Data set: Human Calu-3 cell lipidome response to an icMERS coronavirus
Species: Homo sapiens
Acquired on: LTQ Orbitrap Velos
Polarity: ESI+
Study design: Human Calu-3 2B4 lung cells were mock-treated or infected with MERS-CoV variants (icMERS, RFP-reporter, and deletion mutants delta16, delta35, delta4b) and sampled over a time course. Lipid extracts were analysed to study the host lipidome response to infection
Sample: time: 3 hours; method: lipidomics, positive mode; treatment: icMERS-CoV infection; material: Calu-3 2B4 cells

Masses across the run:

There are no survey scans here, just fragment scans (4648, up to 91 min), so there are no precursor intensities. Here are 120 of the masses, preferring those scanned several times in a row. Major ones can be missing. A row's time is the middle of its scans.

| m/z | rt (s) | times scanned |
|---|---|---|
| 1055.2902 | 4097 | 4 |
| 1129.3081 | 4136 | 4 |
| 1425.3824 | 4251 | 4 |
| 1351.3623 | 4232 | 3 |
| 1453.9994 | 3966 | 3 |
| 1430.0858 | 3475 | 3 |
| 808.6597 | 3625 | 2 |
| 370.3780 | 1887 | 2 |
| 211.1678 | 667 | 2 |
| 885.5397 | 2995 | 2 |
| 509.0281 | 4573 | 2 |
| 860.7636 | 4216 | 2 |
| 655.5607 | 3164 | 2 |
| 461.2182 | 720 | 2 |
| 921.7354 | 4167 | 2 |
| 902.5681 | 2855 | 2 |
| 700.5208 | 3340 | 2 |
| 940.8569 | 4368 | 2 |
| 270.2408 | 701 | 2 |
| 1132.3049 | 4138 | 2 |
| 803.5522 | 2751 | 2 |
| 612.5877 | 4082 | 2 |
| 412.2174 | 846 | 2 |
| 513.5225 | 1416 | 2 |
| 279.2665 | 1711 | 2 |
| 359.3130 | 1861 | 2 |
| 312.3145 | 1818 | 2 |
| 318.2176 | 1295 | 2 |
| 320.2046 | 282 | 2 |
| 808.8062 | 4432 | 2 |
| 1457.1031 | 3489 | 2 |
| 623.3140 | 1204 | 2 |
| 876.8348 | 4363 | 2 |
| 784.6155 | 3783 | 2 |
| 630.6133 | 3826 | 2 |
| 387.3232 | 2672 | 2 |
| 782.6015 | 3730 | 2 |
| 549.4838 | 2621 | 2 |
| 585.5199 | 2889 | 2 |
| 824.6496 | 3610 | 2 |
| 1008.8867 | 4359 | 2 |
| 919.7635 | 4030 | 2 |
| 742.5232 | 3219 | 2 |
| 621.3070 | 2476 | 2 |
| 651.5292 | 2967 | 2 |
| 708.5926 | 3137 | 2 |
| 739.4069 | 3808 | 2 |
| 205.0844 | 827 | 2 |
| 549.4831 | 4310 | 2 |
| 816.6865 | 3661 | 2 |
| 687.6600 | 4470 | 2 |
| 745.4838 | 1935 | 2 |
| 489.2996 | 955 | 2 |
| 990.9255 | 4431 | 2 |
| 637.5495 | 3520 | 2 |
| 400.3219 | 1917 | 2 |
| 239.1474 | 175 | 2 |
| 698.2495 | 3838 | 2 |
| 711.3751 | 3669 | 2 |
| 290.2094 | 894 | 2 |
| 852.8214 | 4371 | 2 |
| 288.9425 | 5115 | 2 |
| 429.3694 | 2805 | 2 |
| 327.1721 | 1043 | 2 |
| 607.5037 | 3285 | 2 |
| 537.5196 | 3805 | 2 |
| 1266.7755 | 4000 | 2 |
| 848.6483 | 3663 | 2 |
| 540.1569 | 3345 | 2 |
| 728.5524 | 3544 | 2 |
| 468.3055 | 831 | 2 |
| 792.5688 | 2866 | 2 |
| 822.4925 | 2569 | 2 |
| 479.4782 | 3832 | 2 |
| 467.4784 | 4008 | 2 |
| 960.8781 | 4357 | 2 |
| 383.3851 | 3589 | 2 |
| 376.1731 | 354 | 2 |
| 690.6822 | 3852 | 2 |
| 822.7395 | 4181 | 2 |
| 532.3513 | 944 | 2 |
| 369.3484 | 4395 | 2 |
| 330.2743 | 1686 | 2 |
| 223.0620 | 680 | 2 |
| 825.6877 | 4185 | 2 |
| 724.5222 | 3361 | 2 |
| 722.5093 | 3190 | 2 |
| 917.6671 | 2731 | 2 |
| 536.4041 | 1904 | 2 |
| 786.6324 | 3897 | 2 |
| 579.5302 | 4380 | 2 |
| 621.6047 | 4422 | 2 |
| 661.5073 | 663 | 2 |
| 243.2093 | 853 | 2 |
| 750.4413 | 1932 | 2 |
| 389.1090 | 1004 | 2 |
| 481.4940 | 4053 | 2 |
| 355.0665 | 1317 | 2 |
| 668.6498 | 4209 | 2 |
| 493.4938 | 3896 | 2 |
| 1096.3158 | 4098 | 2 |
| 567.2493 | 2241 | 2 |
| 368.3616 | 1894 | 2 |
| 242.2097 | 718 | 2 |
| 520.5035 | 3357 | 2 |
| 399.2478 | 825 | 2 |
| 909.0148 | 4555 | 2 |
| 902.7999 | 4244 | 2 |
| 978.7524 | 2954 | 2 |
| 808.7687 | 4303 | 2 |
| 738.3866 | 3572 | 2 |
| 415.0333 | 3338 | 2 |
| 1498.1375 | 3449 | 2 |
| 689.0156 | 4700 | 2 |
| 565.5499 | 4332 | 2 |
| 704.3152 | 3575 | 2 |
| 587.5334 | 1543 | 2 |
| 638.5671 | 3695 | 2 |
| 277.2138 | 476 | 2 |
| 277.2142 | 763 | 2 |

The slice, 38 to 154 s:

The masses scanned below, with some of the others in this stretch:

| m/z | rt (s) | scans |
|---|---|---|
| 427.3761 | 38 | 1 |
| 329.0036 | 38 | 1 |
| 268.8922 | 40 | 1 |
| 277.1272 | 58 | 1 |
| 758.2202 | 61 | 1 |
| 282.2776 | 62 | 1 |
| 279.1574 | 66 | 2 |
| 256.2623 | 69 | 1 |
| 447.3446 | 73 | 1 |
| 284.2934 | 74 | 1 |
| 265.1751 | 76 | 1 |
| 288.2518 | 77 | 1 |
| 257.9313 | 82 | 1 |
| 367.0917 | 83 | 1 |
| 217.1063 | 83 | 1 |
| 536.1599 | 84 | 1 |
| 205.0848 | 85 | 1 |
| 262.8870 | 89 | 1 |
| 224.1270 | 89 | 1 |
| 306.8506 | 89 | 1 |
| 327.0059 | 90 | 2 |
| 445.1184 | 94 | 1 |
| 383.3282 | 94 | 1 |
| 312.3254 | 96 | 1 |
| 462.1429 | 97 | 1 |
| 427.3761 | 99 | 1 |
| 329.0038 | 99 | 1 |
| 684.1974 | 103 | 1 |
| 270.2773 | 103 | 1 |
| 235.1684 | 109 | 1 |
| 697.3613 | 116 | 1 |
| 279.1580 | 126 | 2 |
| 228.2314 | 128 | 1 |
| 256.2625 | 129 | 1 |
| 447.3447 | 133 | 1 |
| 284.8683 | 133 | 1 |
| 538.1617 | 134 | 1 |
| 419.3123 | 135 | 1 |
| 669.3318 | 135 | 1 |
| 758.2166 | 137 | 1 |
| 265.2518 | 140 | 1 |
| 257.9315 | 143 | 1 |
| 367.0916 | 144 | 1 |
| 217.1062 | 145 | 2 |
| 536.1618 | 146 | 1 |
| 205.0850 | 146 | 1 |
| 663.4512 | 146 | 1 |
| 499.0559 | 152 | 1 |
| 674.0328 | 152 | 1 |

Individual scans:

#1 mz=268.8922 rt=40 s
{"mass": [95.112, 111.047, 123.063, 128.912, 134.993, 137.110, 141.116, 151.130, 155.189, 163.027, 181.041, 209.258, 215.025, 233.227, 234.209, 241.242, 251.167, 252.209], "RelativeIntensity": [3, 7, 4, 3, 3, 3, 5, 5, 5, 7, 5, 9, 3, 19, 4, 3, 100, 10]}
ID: Reads as inorganic or metal-containing ion. A better scan would help confirm this. Confidence 0.75.

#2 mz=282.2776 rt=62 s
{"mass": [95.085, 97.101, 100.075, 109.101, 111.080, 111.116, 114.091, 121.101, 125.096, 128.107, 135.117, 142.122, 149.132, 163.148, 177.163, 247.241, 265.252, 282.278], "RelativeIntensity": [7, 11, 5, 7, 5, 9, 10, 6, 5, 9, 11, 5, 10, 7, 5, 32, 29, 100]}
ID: Tentatively the lipid FA 18:1 amide (C18H35NO, [M+H]+). Confidence 0.61.
Peak assignments: 95.085 = C7H11+; 97.101 = C7H13+; 100.075 = C5H10NO+; 109.101 = C8H13+; 111.080 = C7H11O+; 111.116 = C8H15+; 114.091 = C6H12NO+; 121.101 = C9H13+; 125.096 = C8H13O+; 128.107 = C7H14NO+; 135.117 = C10H15+; 142.122 = C8H16NO+; 149.132 = C11H17+; 247.241 = C18H31+ (loss of H2O + NH3); 265.252 = C18H33O+ (loss of NH3); 282.278 = C18H36NO+ (precursor)

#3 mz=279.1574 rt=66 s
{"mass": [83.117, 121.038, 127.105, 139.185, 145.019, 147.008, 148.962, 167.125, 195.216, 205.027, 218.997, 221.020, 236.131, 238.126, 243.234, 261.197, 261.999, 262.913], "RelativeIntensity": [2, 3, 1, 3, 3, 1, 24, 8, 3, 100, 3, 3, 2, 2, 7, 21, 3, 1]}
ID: Tentative composition C16H23O4+. A better scan would help confirm this. Some main peaks are unassigned, so the spectrum may be mixed.

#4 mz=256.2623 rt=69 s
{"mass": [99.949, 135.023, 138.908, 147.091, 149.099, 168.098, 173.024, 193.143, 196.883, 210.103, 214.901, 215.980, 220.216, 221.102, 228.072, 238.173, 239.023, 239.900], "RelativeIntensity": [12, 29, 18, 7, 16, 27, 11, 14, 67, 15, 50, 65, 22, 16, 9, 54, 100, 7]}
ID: Tentative composition C16H34NO+. A better scan would help confirm this. Some main peaks are unassigned, so the spectrum may be mixed.

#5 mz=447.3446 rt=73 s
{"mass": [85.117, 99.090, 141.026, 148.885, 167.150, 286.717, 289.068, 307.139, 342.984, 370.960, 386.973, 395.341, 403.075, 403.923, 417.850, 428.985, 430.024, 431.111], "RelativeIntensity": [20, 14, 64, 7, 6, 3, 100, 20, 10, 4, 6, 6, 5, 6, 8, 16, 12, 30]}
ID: Tentative composition C28H47O4+. A better scan would help confirm this. Some main peaks are unassigned, so the spectrum may be mixed.

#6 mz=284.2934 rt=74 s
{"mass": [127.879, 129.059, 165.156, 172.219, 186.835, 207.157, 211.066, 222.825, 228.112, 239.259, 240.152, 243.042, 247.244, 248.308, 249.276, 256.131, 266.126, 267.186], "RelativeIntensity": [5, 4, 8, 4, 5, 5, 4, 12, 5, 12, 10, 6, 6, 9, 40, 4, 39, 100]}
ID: Tentative composition C18H38NO+. A better scan would help confirm this. Some main peaks are unassigned, so the spectrum may be mixed.

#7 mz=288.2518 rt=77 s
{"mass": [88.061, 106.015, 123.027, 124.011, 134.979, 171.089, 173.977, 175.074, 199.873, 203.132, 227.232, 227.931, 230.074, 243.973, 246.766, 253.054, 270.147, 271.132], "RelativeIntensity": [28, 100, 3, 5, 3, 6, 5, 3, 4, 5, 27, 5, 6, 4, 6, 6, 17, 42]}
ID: Tentative composition C16H34NO3+. A better scan would help confirm this. Some main peaks are unassigned, so the spectrum may be mixed.

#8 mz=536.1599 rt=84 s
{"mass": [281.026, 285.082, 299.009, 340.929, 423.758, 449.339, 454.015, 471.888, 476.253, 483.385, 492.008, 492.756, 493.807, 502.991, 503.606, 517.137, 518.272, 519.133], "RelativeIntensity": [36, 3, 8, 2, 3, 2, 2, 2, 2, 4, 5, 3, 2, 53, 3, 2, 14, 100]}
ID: Reads as siloxane background ion. A better scan would help confirm this. Confidence 0.93.

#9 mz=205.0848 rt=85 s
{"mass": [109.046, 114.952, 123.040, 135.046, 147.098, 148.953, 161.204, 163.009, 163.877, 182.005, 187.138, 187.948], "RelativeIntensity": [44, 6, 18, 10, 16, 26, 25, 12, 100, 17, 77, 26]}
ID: Reads as inorganic or metal-containing ion. A better scan would help confirm this. Confidence 0.78.

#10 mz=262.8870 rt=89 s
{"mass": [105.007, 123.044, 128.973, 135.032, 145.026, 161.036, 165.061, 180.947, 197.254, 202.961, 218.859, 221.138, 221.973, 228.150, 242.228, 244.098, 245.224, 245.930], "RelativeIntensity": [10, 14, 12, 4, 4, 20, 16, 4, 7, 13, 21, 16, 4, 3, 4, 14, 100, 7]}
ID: Reads as inorganic or metal-containing ion. A better scan would help confirm this. Confidence 0.78.

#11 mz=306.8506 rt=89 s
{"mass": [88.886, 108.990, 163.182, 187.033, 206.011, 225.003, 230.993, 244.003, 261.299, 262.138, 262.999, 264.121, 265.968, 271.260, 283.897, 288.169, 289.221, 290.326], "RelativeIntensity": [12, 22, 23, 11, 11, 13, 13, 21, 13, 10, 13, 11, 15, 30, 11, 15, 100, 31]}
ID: Reads as inorganic or metal-containing ion. A better scan would help confirm this. Confidence 0.74.

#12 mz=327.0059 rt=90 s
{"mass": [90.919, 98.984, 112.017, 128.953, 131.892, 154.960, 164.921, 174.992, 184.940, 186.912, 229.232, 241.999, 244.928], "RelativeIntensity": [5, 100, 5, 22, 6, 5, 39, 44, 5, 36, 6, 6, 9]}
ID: Tentative composition C9H19Cl3O4P+. Confidence 0.57.
Ranked candidates for C9H18Cl3O4P [M+H]+: Tris(1-chloro-2-propyl)phosphate, CC(CCl)OP(=O)(OC(C)CCl)OC(C)CCl (0.20); other (0.80)
Peak assignments: 244.928 = C3H9Cl3O4P+ (loss of C6H10)

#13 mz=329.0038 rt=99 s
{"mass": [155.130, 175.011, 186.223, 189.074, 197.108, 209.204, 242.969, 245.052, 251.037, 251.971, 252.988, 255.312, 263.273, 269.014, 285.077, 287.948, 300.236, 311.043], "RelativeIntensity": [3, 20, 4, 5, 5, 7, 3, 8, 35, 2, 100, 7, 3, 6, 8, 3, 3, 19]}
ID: Reads as inorganic or metal-containing ion. A better scan would help confirm this. Confidence 0.76.

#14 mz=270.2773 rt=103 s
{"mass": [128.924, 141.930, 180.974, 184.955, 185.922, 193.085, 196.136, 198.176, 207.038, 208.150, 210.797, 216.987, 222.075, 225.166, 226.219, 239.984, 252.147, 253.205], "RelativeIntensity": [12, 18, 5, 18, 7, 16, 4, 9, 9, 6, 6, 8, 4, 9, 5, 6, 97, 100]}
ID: Tentative composition C17H36NO+. A better scan would help confirm this. Some main peaks are unassigned, so the spectrum may be mixed.

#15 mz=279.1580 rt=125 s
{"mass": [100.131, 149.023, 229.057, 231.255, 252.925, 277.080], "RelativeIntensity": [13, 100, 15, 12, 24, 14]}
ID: Ion C16H23O4+, likely [M+H]+ of C16H22O4; structure open. A better scan would help confirm this. Confidence 0.89.
Ranked candidates for C16H22O4 [M+H]+: Dibutyl phthalate, CCCCOC(=O)c1ccccc1C(=O)OCCCC (0.24); other (0.76)
Peak assignments: 149.023 = C8H5O3+

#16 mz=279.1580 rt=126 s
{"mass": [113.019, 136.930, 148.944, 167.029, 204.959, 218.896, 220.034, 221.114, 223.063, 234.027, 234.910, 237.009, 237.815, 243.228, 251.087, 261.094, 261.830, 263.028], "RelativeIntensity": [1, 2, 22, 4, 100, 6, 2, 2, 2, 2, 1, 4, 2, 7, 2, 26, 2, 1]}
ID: Tentative composition C16H23O4+. A better scan would help confirm this. Some main peaks are unassigned, so the spectrum may be mixed.

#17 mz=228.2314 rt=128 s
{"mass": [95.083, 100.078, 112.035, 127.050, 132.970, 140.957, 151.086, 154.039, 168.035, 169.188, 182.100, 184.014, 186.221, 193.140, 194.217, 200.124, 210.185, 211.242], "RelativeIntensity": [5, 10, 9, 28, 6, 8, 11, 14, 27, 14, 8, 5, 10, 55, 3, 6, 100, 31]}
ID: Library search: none. No formula scored well. Mass differences fit C2H2O to 186.221.

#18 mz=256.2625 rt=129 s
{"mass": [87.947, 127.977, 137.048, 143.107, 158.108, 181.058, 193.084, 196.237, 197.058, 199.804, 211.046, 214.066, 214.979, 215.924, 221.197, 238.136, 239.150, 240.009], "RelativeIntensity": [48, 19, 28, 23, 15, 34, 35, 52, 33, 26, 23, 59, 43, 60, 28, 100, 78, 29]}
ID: Tentative composition C16H34NO+. A better scan would help confirm this. Some main peaks are unassigned, so the spectrum may be mixed.

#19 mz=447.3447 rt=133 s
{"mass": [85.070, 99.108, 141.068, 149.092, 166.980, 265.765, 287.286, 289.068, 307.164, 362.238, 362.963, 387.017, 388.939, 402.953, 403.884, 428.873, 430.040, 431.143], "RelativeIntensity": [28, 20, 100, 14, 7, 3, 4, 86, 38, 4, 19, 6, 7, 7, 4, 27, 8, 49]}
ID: Tentative composition C28H47O4+. A better scan would help confirm this. Some main peaks are unassigned, so the spectrum may be mixed.

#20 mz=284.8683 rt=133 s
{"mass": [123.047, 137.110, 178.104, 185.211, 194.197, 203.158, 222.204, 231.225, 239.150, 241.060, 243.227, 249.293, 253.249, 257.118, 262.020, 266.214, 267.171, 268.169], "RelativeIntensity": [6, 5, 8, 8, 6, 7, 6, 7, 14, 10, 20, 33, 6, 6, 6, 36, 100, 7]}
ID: Reads as inorganic or metal-containing ion. A better scan would help confirm this. Confidence 0.78.

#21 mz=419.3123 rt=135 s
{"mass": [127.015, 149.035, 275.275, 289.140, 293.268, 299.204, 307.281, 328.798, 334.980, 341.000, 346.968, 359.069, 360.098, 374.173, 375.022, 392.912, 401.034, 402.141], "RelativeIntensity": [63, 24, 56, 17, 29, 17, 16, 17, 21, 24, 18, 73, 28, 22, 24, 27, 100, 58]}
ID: Tentative composition C26H43O4+. Some main peaks are unassigned, so the spectrum may be mixed.

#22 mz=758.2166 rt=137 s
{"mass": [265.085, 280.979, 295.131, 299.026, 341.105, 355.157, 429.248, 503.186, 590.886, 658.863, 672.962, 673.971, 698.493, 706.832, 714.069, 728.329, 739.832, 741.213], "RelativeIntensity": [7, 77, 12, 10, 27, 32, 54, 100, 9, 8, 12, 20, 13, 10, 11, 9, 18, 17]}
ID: Reads as siloxane background ion. A better scan would help confirm this. Confidence 0.93.

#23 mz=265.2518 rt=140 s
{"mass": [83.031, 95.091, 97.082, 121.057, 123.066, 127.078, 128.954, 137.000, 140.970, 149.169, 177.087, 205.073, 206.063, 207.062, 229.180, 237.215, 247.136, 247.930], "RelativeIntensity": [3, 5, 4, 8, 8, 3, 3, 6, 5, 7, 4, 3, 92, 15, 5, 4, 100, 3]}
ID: Tentative composition C18H33O+. A better scan would help confirm this. Some main peaks are unassigned, so the spectrum may be mixed.

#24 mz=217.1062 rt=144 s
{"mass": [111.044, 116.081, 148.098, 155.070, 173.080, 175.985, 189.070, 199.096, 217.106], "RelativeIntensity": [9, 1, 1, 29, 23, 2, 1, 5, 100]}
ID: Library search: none. Formula candidates: C10H17O5+, score 0.80. The first would be C10H16O5 as [M+H]+. Under C10H17O5+: fragments: 199.096 C10H15O4+, 173.080 C8H13O4+, 155.070 C8H11O3+, 111.044 C6H7O2+. Mass differences fit H2O to 199.096.

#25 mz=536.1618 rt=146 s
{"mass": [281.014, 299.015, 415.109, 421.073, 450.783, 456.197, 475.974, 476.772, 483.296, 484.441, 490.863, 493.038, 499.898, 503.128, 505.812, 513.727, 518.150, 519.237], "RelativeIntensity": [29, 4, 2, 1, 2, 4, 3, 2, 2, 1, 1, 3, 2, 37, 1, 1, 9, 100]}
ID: Reads as siloxane background ion. A better scan would help confirm this. Confidence 0.93.

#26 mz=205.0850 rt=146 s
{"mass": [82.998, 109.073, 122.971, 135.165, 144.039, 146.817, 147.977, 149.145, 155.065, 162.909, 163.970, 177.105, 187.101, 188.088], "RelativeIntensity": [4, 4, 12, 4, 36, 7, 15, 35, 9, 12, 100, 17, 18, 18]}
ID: Reads as inorganic or metal-containing ion. A better scan would help confirm this. Confidence 0.78.

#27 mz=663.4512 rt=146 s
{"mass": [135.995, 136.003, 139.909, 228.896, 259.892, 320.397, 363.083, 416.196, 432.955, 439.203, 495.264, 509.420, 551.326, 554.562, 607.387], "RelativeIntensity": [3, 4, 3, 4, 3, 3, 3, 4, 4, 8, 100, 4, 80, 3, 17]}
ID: [M+H]+ of C42H63O4P; probably Tris(2,4-di-tert-butylphenyl)phosphate, CC(C)(C)c1ccc(OP(=O)(Oc2ccc(C(C)(C)C)cc2C(C)(C)C)Oc2ccc(C(C)(C)C)cc2C(C)(C)C)c(C(C)(C)C)c1 or a near isomer. Confidence 0.74. Class: Organic phosphoric acids and derivatives.
Ranked candidates for C42H63O4P [M+H]+: Tris(2,4-di-tert-butylphenyl)phosphate, CC(C)(C)c1ccc(OP(=O)(Oc2ccc(C(C)(C)C)cc2C(C)(C)C)Oc2ccc(C(C)(C)C)cc2C(C)(C)C)c(C(C)(C)C)c1 (0.39); tris(3,5-ditert-butylphenyl) phosphate, CC(C)(C)c1cc(OP(=O)(Oc2cc(C(C)(C)C)cc(C(C)(C)C)c2)Oc2cc(C(C)(C)C)cc(C(C)(C)C)c2)cc(C(C)(C)C)c1 (0.04); other (0.57)
Peak assignments: 439.203 = C26H32O4P+; 495.264 = C30H40O4P+; 551.326 = C34H48O4P+; 607.387 = C38H56O4P+ (loss of C4H8)

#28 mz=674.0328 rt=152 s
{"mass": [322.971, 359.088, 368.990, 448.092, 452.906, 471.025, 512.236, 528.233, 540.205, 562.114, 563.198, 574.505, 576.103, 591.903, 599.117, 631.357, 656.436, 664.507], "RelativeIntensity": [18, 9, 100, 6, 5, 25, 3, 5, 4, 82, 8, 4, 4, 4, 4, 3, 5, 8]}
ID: Reads as inorganic or metal-containing ion. A better scan would help confirm this. Confidence 0.68.

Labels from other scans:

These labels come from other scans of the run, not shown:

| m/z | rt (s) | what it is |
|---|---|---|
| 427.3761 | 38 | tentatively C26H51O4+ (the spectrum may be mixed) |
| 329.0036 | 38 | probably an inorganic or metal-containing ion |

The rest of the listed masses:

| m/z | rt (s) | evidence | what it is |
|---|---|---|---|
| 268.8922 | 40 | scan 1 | probably an inorganic or metal-containing ion |
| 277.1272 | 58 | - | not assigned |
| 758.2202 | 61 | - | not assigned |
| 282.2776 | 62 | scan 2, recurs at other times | tentatively FA 18:1 amide, C18H35NO [M+H]+, usually a lab contaminant (perhaps background, or a peak's tail) |
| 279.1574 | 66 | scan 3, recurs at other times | tentatively C16H23O4+ (the spectrum may be mixed) (perhaps background, or a peak's tail) |
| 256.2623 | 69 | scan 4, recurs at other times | tentatively C16H34NO+ (the spectrum may be mixed) (perhaps background, or a peak's tail) |
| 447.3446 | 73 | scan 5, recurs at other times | tentatively C28H47O4+ (the spectrum may be mixed) (perhaps background, or a peak's tail) |
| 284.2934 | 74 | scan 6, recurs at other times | tentatively C18H38NO+ (the spectrum may be mixed) (perhaps background, or a peak's tail) |
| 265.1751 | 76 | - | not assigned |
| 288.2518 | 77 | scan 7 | tentatively C16H34NO3+ (the spectrum may be mixed) |
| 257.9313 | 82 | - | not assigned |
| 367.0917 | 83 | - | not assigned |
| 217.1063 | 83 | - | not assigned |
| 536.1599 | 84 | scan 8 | probably a siloxane background ion |
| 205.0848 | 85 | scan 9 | probably an inorganic or metal-containing ion |
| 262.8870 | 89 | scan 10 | probably an inorganic or metal-containing ion |
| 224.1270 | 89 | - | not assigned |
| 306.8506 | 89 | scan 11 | probably an inorganic or metal-containing ion |
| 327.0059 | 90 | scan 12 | tentatively C9H19Cl3O4P+ |
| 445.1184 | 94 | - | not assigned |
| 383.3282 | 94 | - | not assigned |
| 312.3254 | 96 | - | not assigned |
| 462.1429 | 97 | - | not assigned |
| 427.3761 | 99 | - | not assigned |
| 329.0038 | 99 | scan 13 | probably an inorganic or metal-containing ion |
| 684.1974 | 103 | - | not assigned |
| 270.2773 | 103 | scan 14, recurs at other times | tentatively C17H36NO+ (the spectrum may be mixed) (perhaps background, or a peak's tail) |
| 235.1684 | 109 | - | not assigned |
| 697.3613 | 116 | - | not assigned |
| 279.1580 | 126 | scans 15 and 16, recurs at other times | probably C16H22O4 [M+H]+ (perhaps background, or a peak's tail) |
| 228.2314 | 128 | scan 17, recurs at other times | not assigned (perhaps background, or a peak's tail) |
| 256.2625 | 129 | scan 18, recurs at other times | tentatively C16H34NO+ (the spectrum may be mixed) (perhaps background, or a peak's tail) |
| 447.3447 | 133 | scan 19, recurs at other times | tentatively C28H47O4+ (the spectrum may be mixed) (perhaps background, or a peak's tail) |
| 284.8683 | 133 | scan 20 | probably an inorganic or metal-containing ion |
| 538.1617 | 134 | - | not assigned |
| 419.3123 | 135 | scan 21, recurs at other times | tentatively C26H43O4+ (the spectrum may be mixed) (perhaps background, or a peak's tail) |
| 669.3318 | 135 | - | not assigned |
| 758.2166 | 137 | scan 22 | probably a siloxane background ion |
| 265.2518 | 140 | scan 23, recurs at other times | tentatively C18H33O+ (the spectrum may be mixed) (perhaps background, or a peak's tail) |
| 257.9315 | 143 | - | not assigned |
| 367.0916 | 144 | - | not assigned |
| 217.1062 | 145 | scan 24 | not assigned |
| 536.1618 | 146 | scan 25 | probably a siloxane background ion |
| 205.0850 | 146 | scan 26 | probably an inorganic or metal-containing ion |
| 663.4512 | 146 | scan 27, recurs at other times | likely Tris(2,4-di-tert-butylphenyl)phosphate or an isomer, C42H63O4P [M+H]+, usually a lab contaminant (perhaps background, or a peak's tail) |
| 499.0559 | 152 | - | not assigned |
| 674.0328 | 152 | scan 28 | probably an inorganic or metal-containing ion |